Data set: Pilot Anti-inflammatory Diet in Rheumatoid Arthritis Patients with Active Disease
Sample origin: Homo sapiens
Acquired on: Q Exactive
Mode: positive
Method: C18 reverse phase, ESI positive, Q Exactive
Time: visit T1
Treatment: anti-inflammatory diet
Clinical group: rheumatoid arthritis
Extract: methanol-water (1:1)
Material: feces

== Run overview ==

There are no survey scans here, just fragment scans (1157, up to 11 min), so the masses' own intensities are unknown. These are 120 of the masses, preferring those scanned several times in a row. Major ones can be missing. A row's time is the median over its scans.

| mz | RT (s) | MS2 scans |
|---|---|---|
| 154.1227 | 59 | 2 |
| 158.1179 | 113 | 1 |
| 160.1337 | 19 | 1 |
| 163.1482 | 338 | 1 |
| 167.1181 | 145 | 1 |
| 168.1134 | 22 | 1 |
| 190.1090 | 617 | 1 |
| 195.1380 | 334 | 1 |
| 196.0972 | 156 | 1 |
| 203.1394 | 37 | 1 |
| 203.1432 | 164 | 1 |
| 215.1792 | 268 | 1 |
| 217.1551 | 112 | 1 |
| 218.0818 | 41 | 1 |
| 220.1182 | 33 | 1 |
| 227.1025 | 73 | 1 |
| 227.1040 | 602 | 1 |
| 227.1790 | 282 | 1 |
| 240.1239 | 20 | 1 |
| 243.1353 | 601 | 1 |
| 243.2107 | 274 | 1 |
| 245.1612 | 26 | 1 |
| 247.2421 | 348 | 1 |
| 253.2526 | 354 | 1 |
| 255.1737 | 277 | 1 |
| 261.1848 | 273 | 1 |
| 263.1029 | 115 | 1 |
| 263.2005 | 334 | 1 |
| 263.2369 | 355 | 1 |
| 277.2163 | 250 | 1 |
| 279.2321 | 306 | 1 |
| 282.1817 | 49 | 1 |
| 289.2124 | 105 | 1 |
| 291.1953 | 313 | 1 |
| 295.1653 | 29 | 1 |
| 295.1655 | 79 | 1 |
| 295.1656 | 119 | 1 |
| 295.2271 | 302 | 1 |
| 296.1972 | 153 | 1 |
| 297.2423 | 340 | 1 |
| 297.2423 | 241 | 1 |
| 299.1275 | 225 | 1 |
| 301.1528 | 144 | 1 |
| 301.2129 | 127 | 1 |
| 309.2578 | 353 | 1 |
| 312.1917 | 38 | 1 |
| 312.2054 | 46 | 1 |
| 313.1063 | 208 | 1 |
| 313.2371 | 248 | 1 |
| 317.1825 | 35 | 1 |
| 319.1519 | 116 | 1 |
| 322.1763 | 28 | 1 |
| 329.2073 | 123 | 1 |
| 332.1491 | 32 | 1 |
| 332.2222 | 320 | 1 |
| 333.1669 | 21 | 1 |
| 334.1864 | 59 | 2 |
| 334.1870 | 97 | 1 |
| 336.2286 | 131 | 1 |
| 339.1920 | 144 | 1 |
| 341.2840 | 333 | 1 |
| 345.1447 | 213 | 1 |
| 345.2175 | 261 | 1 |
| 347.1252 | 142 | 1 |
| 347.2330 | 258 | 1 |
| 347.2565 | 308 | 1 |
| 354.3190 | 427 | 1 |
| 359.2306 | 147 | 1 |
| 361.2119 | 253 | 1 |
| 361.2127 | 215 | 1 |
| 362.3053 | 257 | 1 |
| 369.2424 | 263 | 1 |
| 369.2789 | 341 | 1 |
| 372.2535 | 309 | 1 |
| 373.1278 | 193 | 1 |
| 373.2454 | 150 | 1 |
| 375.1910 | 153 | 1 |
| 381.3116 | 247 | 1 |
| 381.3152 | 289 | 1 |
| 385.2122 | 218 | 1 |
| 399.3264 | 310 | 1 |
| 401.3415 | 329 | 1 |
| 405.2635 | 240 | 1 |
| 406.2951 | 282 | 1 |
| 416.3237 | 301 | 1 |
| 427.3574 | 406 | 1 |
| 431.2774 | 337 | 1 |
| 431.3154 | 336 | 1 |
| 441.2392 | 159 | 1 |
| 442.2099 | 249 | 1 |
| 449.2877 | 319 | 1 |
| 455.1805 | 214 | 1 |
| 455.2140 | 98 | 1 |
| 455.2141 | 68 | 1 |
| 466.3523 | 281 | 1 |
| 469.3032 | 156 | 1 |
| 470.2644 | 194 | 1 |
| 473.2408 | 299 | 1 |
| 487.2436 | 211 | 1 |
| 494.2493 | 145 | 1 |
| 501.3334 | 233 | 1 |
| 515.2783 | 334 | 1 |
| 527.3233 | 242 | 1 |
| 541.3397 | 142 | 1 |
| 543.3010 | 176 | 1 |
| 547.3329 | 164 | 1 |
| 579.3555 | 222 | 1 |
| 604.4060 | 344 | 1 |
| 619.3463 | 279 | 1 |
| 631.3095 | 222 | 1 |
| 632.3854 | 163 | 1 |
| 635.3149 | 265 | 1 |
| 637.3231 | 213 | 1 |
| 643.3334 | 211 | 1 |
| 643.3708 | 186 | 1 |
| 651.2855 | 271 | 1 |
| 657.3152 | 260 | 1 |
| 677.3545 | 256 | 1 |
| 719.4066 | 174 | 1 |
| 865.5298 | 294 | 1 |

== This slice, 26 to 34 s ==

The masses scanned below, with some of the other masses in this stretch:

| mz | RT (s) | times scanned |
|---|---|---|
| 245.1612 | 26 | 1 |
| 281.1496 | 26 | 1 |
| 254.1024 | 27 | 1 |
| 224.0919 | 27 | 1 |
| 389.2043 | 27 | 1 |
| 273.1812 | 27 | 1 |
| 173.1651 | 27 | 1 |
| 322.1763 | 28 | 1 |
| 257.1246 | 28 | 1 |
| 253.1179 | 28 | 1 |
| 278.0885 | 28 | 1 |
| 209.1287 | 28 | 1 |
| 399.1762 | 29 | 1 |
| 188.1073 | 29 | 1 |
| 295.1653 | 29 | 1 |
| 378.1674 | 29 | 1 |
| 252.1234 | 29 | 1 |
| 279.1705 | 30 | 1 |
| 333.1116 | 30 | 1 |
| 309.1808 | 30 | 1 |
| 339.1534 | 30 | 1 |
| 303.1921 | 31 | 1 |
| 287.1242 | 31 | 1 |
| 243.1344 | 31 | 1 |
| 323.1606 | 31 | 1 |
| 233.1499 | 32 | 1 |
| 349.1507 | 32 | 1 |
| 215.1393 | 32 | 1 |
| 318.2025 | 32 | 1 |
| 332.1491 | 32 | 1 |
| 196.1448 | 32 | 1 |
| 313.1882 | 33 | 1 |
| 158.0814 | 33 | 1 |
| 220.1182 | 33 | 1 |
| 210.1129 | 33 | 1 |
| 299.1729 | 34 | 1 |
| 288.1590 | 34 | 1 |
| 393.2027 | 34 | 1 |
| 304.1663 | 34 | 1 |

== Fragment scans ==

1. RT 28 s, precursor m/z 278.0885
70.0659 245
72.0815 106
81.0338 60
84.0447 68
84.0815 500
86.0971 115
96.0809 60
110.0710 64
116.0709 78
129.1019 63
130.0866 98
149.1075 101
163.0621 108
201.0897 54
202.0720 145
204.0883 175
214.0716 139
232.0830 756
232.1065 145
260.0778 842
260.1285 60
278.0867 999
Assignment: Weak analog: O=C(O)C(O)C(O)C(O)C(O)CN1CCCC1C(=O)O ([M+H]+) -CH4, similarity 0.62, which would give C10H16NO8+. Formula candidates: C11H12N5O4+, score 0.58; C10H16NO8+, score 0.36. If right, neutral C11H11N5O4, [M+H]+. Under C11H12N5O4+: fragment formulas: 260.0778 C11H10N5O3+, 232.0830 C10H10N5O2+, 204.0883 C9H10N5O+, 202.0720 C9H8N5O+, 163.0621 C7H7N4O+, 110.0710 C5H8N3+, 84.0447 C4H6NO+, 81.0338 C5H5O+, 70.0659 C4H8N+. Mass differences fit H2O to 260.0778, CH2O2 to 232.0830, C2H2O3 to 204.0883.

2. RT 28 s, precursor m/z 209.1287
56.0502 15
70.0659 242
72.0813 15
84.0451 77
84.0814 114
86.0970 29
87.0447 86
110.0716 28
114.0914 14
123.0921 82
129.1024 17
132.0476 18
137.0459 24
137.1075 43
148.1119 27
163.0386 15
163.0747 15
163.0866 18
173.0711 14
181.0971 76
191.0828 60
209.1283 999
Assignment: Best ion formula, uncertain: C11H17N2O2+.
Assigned peaks:
209.1283 C11H17N2O2+ precursor
181.0971 C9H13N2O2+ (C2H4 lost)
163.0866 C9H11N2O+ (C2H6O lost)
148.1119 C10H14N+ (CH3NO2 lost)
137.1075 C8H13N2+ (C3H4O2 lost)
129.1024 C6H13N2O+ (C5H4O lost)
123.0921 C7H11N2+ (C4H6O2 lost)
114.0914 C6H12NO+ (C5H5NO lost)
87.0447 C4H7O2+
86.0970 C5H12N+
84.0814 C5H10N+
84.0451 C4H6NO+
72.0813 C4H10N+
70.0659 C4H8N+
56.0502 C3H6N+

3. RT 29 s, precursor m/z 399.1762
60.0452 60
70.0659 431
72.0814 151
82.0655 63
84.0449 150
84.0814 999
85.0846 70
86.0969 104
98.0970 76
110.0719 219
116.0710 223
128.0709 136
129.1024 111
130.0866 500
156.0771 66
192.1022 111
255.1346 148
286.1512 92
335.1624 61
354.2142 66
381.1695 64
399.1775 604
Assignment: Formula candidates: C18H27N2O8+, score 0.71. If right, neutral C18H26N2O8, [M+H]+. Under C18H27N2O8+: assigned ions: 335.1624 C17H23N2O5+, 255.1346 C12H19N2O4+, 192.1022 C11H14NO2+, 130.0866 C6H12NO2+, 129.1024 C6H13N2O+, 128.0709 C6H10NO2+, 116.0710 C5H10NO2+, 98.0970 C6H12N+, 86.0969 C5H12N+, 84.0814 C5H10N+, 84.0449 C4H6NO+, 82.0655 C5H8N+, 72.0814 C4H10N+, 70.0659 C4H8N+, 60.0452 C2H6NO+.

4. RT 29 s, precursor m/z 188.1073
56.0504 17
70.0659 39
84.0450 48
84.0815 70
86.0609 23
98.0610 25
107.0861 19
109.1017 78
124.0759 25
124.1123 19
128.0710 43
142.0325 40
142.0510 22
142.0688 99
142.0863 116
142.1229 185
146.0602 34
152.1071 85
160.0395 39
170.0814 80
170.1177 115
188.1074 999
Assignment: Best ion formula, uncertain: C12H14NO+. This spectrum alone may not be enough to confirm it.

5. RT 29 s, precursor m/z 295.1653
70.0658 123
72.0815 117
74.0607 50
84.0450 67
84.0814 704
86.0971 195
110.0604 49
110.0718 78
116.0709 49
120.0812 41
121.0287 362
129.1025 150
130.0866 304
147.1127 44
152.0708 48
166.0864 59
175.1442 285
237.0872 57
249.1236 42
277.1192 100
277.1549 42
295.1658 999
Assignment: Ion formula C15H23N2O4+; adduct and structure open.
Assigned peaks:
295.1658 C15H23N2O4+ precursor
277.1549 C15H21N2O3+ (H2O lost)
249.1236 C13H17N2O3+ (C2H6O lost)
237.0872 C11H13N2O4+ (C4H10 lost)
175.1442 C8H19N2O2+
166.0864 C9H12NO2+
152.0708 C8H10NO2+
147.1127 C6H15N2O2+
130.0866 C6H12NO2+
129.1025 C6H13N2O+
121.0287 C7H5O2+
120.0812 C8H10N+
116.0709 C5H10NO2+
110.0604 C6H8NO+
86.0971 C5H12N+
84.0814 C5H10N+
84.0450 C4H6NO+
74.0607 C3H8NO+
72.0815 C4H10N+
70.0658 C4H8N+

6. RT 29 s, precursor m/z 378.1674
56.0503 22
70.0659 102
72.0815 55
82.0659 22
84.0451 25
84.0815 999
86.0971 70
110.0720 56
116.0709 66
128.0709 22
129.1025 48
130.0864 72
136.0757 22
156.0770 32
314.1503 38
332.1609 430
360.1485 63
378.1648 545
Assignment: Formula candidates: C18H24N3O6+, score 0.26. Low-mass fragments fit 116.0709 C5H10NO2+, 86.0971 C5H12N+, 84.0815 C5H10N+, 72.0815 C4H10N+, 70.0659 C4H8N+. Commonly read as 84.0815 (lysine or pipecolate immonium), though other structures fit.

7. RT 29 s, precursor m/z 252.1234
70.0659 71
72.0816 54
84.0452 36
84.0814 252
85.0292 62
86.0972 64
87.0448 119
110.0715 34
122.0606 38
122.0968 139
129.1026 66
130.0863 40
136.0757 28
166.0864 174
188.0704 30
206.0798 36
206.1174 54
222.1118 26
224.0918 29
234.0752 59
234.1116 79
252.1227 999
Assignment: Ion formula C13H18NO4+; adduct and structure open.
Assigned peaks:
252.1227 C13H18NO4+ precursor
224.0918 C11H14NO4+ (C2H4 lost)
206.1174 C12H16NO2+ (CH2O2 lost)
188.0704 C11H10NO2+
166.0864 C9H12NO2+ (C4H6O2 lost)
136.0757 C8H10NO+
130.0863 C6H12NO2+
122.0968 C8H12N+
122.0606 C7H8NO+
87.0448 C4H7O2+
86.0972 C5H12N+
85.0292 C4H5O2+
84.0814 C5H10N+
84.0452 C4H6NO+
72.0816 C4H10N+
70.0659 C4H8N+

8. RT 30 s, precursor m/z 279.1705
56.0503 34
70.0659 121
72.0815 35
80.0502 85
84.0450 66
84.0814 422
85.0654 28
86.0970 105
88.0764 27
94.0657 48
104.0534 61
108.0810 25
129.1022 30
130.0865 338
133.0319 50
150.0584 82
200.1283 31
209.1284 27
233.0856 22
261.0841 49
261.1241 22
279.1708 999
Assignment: Best ion formula, uncertain: C15H23N2O3+.
Assigned peaks:
279.1708 C15H23N2O3+ precursor
209.1284 C11H17N2O2+ (C4H6O lost)
200.1283 C10H18NO3+ (C5H5N lost)
130.0865 C6H12NO2+
129.1022 C6H13N2O+
108.0810 C7H10N+
94.0657 C6H8N+
88.0764 C4H10NO+
86.0970 C5H12N+
85.0654 C5H9O+
84.0814 C5H10N+
84.0450 C4H6NO+
80.0502 C5H6N+
72.0815 C4H10N+
70.0659 C4H8N+
56.0503 C3H6N+

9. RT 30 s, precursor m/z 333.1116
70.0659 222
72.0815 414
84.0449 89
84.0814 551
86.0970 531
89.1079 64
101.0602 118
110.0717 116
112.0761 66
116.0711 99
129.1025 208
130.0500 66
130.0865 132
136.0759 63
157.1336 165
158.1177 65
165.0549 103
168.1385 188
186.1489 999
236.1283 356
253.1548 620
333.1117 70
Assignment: Formula candidates: C13H21N2O6S+, score 0.83. If right, neutral C13H20N2O6S, [M+H]+. Under C13H21N2O6S+: fragments: 253.1548 C13H21N2O3+, 236.1283 C13H18NO3+, 186.1489 C10H20NO2+, 168.1385 C10H18NO+, 165.0549 C9H9O3+, 158.1177 C8H16NO2+, 157.1336 C8H17N2O+, 136.0759 C8H10NO+, 130.0865 C6H12NO2+, 130.0500 C5H8NO3+, 129.1025 C6H13N2O+, 116.0711 C5H10NO2+, 112.0761 C6H10NO+, 101.0602 C5H9O2+, 89.1079 C4H13N2+, 86.0970 C5H12N+, 84.0814 C5H10N+, 84.0449 C4H6NO+, 72.0815 C4H10N+, 70.0659 C4H8N+. Mass differences fit SO3 to 253.1548.

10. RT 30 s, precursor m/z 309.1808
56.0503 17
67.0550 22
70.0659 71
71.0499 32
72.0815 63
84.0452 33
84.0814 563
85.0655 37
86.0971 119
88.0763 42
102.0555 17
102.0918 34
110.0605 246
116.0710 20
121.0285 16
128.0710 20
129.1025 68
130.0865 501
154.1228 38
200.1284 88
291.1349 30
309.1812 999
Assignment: Best ion formula, uncertain: C16H25N2O4+.
Assigned peaks:
309.1812 C16H25N2O4+ precursor
200.1284 C10H18NO3+
154.1228 C9H16NO+
130.0865 C6H12NO2+
129.1025 C6H13N2O+
110.0605 C6H8NO+
102.0918 C5H12NO+
88.0763 C4H10NO+
86.0971 C5H12N+
85.0655 C5H9O+
84.0814 C5H10N+
84.0452 C4H6NO+
72.0815 C4H10N+
71.0499 C4H7O+
70.0659 C4H8N+

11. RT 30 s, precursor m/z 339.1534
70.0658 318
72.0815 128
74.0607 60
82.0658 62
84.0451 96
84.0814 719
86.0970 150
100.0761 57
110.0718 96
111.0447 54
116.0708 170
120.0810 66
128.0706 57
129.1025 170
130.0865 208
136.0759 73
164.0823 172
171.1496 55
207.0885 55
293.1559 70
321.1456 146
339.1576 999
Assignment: Low-mass fragments fit 171.1496 C9H19N2O+, 136.0759 C8H10NO+, 130.0865 C6H12NO2+, 129.1025 C6H13N2O+, 120.0810 C8H10N+, 116.0708 C5H10NO2+, 111.0447 C6H7O2+, 100.0761 C5H10NO+, 86.0970 C5H12N+, 84.0814 C5H10N+, 84.0451 C4H6NO+, 82.0658 C5H8N+, 74.0607 C3H8NO+, 72.0815 C4H10N+, 70.0658 C4H8N+. Commonly read as 86.0970 (leucine or isoleucine immonium), 84.0814 (lysine or pipecolate immonium), 70.0658 (proline immonium), though other structures fit.

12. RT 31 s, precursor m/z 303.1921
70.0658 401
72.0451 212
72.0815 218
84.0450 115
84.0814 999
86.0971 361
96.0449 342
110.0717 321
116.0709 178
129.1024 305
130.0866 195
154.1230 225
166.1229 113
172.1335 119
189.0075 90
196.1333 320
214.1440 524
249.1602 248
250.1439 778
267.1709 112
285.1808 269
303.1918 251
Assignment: Ion formula C14H27N2O5+; adduct and structure open.
Assigned peaks:
303.1918 C14H27N2O5+ precursor
285.1808 C14H25N2O4+ (H2O lost)
267.1709 C14H23N2O3+ (2 H2O lost)
250.1439 C14H20NO3+ (2 H2O + NH3 lost)
249.1602 C14H21N2O2+ (3 H2O lost)
214.1440 C11H20NO3+ (C3H7NO2 lost)
196.1333 C11H18NO2+
172.1335 C9H18NO2+
166.1229 C10H16NO+
154.1230 C9H16NO+
130.0866 C6H12NO2+
129.1024 C6H13N2O+
116.0709 C5H10NO2+
96.0449 C5H6NO+
86.0971 C5H12N+
84.0814 C5H10N+
84.0450 C4H6NO+
72.0815 C4H10N+
72.0451 C3H6NO+
70.0658 C4H8N+

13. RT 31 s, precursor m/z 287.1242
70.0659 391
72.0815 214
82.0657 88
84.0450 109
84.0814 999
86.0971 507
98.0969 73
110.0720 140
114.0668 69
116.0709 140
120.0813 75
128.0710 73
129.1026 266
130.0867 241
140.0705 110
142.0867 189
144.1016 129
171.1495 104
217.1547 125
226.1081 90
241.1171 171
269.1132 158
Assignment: Best ion formula, uncertain: C12H19N2O6+.
Assigned peaks:
269.1132 C12H17N2O5+ (H2O lost)
226.1081 C11H16NO4+ (CH3NO2 lost)
171.1495 C9H19N2O+
144.1016 C7H14NO2+
142.0867 C7H12NO2+
140.0705 C7H10NO2+
130.0867 C6H12NO2+
129.1026 C6H13N2O+
128.0710 C6H10NO2+
120.0813 C8H10N+
116.0709 C5H10NO2+
98.0969 C6H12N+
86.0971 C5H12N+
84.0814 C5H10N+
84.0450 C4H6NO+
82.0657 C5H8N+
72.0815 C4H10N+
70.0659 C4H8N+

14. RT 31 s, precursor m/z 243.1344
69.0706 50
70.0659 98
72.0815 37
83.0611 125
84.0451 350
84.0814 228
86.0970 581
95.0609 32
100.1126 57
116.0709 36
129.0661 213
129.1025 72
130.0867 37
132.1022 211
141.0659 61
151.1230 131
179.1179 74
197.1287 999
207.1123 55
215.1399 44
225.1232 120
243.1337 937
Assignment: Ion formula C11H19N2O4+; adduct and structure open. Likely class: Carboxylic acids and derivatives.
Assigned peaks:
243.1337 C11H19N2O4+ precursor
225.1232 C11H17N2O3+ (H2O lost)
215.1399 C10H19N2O3+ (CO lost)
207.1123 C11H15N2O2+ (2 H2O lost)
197.1287 C10H17N2O2+ (CH2O2 lost)
179.1179 C10H15N2O+ (CH2O2 + H2O lost)
151.1230 C9H15N2+ (C2H4O4 lost)
141.0659 C6H9N2O2+
132.1022 C6H14NO2+
129.1025 C6H13N2O+
129.0661 C5H9N2O2+
100.1126 C6H14N+
86.0970 C5H12N+
84.0814 C5H10N+
84.0451 C4H6NO+
83.0611 C4H7N2+
70.0659 C4H8N+
69.0706 C5H9+

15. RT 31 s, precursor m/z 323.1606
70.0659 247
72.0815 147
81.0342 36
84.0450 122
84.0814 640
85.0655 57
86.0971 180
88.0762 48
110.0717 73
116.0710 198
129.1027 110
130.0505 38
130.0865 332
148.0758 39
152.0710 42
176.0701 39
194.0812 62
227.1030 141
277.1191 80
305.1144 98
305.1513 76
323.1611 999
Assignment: Best ion formula, uncertain: C16H23N2O5+. This ion alone may not settle the call.
Assigned peaks:
323.1611 C16H23N2O5+ precursor
305.1513 C16H21N2O4+ (H2O lost)
277.1191 C14H17N2O4+ (C2H6O lost)
227.1030 C10H15N2O4+ (C6H8O lost)
194.0812 C10H12NO3+
176.0701 C10H10NO2+
152.0710 C8H10NO2+
148.0758 C9H10NO+
130.0865 C6H12NO2+
130.0505 C5H8NO3+
129.1027 C6H13N2O+
116.0710 C5H10NO2+
88.0762 C4H10NO+
86.0971 C5H12N+
85.0655 C5H9O+
84.0814 C5H10N+
84.0450 C4H6NO+
81.0342 C5H5O+
72.0815 C4H10N+
70.0659 C4H8N+

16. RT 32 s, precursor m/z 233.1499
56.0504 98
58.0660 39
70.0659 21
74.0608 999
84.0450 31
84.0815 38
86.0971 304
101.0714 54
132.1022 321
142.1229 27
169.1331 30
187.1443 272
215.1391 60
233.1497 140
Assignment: Ion C10H21N2O4+, likely [M+H]+ of C10H20N2O4; structure open. Likely class: Carboxylic acids and derivatives.
Assigned peaks:
233.1497 C10H21N2O4+ precursor
215.1391 C10H19N2O3+ (H2O lost)
187.1443 C9H19N2O2+ (CH2O2 lost)
132.1022 C6H14NO2+
101.0714 C4H9N2O+
86.0971 C5H12N+
74.0608 C3H8NO+
56.0504 C3H6N+

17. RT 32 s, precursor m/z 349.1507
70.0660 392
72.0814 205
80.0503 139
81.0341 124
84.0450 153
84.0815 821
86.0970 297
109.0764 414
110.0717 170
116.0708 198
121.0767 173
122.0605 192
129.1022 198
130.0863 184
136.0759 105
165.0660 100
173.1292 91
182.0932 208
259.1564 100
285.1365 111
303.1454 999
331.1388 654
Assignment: Mass differences fit CH2O2 to 303.1454. Low-mass fragments fit 173.1292 C8H17N2O2+, 136.0759 C8H10NO+, 122.0605 C7H8NO+, 121.0767 C7H9N2+, 116.0708 C5H10NO2+, 110.0717 C5H8N3+, 109.0764 C6H9N2+, 86.0970 C5H12N+, 84.0815 C5H10N+, 84.0450 C4H6NO+, 81.0341 C5H5O+, 80.0503 C5H6N+, 72.0814 C4H10N+, 70.0660 C4H8N+. Commonly read as 110.0717 (histidine immonium), 86.0970 (leucine or isoleucine immonium), 84.0815 (lysine or pipecolate immonium), though other structures fit.

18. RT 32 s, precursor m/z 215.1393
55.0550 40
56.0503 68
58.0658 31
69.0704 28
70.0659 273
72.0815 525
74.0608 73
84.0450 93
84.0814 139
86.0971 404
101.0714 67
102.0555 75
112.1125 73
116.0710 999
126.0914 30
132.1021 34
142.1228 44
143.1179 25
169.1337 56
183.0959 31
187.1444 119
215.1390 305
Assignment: Elutes with scan 16, and together they fit one molecule, C10H20N2O4, as [M+H]+ there and [M+H-H2O]+ here. From this scan alone: C10H18N2O3, [M+H]+: Valylproline or an isomer (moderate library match). CC(C)C(N)C(=O)N1CCCC1C(=O)O.
Assigned peaks:
215.1390 C10H19N2O3+ precursor
116.0710 C5H10NO2+ (C5H9NO lost)
86.0971 C5H12N+
84.0814 C5H10N+
84.0450 C4H6NO+
74.0608 C3H8NO+
72.0815 C4H10N+
70.0659 C4H8N+
55.0550 C4H7+

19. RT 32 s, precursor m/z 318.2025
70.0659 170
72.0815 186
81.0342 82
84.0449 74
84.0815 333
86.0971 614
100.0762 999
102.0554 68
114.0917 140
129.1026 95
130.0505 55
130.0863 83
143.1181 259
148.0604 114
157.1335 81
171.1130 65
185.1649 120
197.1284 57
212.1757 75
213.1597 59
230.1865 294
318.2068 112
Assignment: Ion formula C14H28N3O5+; adduct and structure open.
Assigned peaks:
318.2068 C14H28N3O5+ precursor
230.1865 C11H24N3O2+ (C3H4O3 lost)
213.1597 C11H21N2O2+
212.1757 C11H22N3O+
197.1284 C10H17N2O2+
185.1649 C10H21N2O+
171.1130 C8H15N2O2+
157.1335 C8H17N2O+
148.0604 C5H10NO4+
143.1181 C7H15N2O+
130.0863 C6H12NO2+
130.0505 C5H8NO3+
129.1026 C6H13N2O+
114.0917 C6H12NO+
102.0554 C4H8NO2+
100.0762 C5H10NO+
86.0971 C5H12N+
84.0815 C5H10N+
84.0449 C4H6NO+
81.0342 C5H5O+
72.0815 C4H10N+
70.0659 C4H8N+

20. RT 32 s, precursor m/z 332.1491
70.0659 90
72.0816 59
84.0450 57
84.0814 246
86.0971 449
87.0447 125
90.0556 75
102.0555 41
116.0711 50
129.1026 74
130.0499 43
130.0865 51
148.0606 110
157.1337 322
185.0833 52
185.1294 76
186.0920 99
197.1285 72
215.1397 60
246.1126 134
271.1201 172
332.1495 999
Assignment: Best ion formula, uncertain: C18H22NO5+.
Assigned peaks:
332.1495 C18H22NO5+ precursor
271.1201 C16H17NO3+•
246.1126 C14H16NO3+ (C4H6O2 lost)
186.0920 C12H12NO+
185.0833 C12H11NO+•
148.0606 C5H10NO4+
130.0865 C6H12NO2+
130.0499 C5H8NO3+
116.0711 C5H10NO2+
102.0555 C4H8NO2+
90.0556 C3H8NO2+
87.0447 C4H7O2+
86.0971 C5H12N+
84.0814 C5H10N+
84.0450 C4H6NO+
72.0816 C4H10N+
70.0659 C4H8N+

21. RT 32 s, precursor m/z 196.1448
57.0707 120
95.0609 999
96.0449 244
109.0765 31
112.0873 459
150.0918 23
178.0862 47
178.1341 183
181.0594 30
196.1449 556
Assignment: Ion formula C10H18N3O+; adduct and structure open.
Assigned peaks:
196.1449 C10H18N3O+ precursor
178.1341 C10H16N3+ (H2O lost)
112.0873 C5H10N3+ (C5H8O lost)
96.0449 C5H6NO+
95.0609 C5H7N2+
57.0707 C4H9+

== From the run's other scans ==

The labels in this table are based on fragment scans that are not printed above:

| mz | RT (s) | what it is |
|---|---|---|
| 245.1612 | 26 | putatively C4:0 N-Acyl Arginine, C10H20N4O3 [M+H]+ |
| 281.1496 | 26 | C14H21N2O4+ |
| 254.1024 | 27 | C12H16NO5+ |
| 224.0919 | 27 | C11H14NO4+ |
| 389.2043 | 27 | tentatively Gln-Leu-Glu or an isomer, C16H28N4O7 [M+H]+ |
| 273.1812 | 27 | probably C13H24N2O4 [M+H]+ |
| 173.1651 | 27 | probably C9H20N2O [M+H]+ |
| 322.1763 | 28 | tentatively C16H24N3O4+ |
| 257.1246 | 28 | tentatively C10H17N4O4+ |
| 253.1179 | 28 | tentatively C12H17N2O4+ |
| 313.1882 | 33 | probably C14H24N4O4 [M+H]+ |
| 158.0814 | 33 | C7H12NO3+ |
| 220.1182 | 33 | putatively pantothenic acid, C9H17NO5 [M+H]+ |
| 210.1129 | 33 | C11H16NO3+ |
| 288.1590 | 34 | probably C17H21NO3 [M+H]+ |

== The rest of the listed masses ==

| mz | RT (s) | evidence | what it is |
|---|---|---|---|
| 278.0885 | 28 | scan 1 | unassigned |
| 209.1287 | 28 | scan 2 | tentatively C11H17N2O2+ |
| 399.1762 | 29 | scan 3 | unassigned |
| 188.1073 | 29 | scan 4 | tentatively C12H14NO+ |
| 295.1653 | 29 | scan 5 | C15H23N2O4+ |
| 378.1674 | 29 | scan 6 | unassigned |
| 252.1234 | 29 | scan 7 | C13H18NO4+ |
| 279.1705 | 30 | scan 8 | tentatively C15H23N2O3+ |
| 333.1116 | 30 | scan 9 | unassigned |
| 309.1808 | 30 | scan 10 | tentatively C16H25N2O4+ |
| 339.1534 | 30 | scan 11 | unassigned |
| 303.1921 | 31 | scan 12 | C14H27N2O5+ |
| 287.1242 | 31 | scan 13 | tentatively C12H19N2O6+ |
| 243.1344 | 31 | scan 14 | C11H19N2O4+ |
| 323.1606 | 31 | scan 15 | tentatively C16H23N2O5+ |
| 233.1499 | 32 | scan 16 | probably C10H20N2O4 [M+H]+ |
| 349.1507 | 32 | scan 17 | unassigned |
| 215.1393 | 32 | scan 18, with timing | tentatively Valylproline or an isomer, C10H18N2O3 [M+H]+, though it may just be [M+H-H2O]+ of the molecule that gives 233.1499 (C10H20N2O4) |
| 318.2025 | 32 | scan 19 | C14H28N3O5+ |
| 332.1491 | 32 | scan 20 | tentatively C18H22NO5+ |
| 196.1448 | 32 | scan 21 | C10H18N3O+ |
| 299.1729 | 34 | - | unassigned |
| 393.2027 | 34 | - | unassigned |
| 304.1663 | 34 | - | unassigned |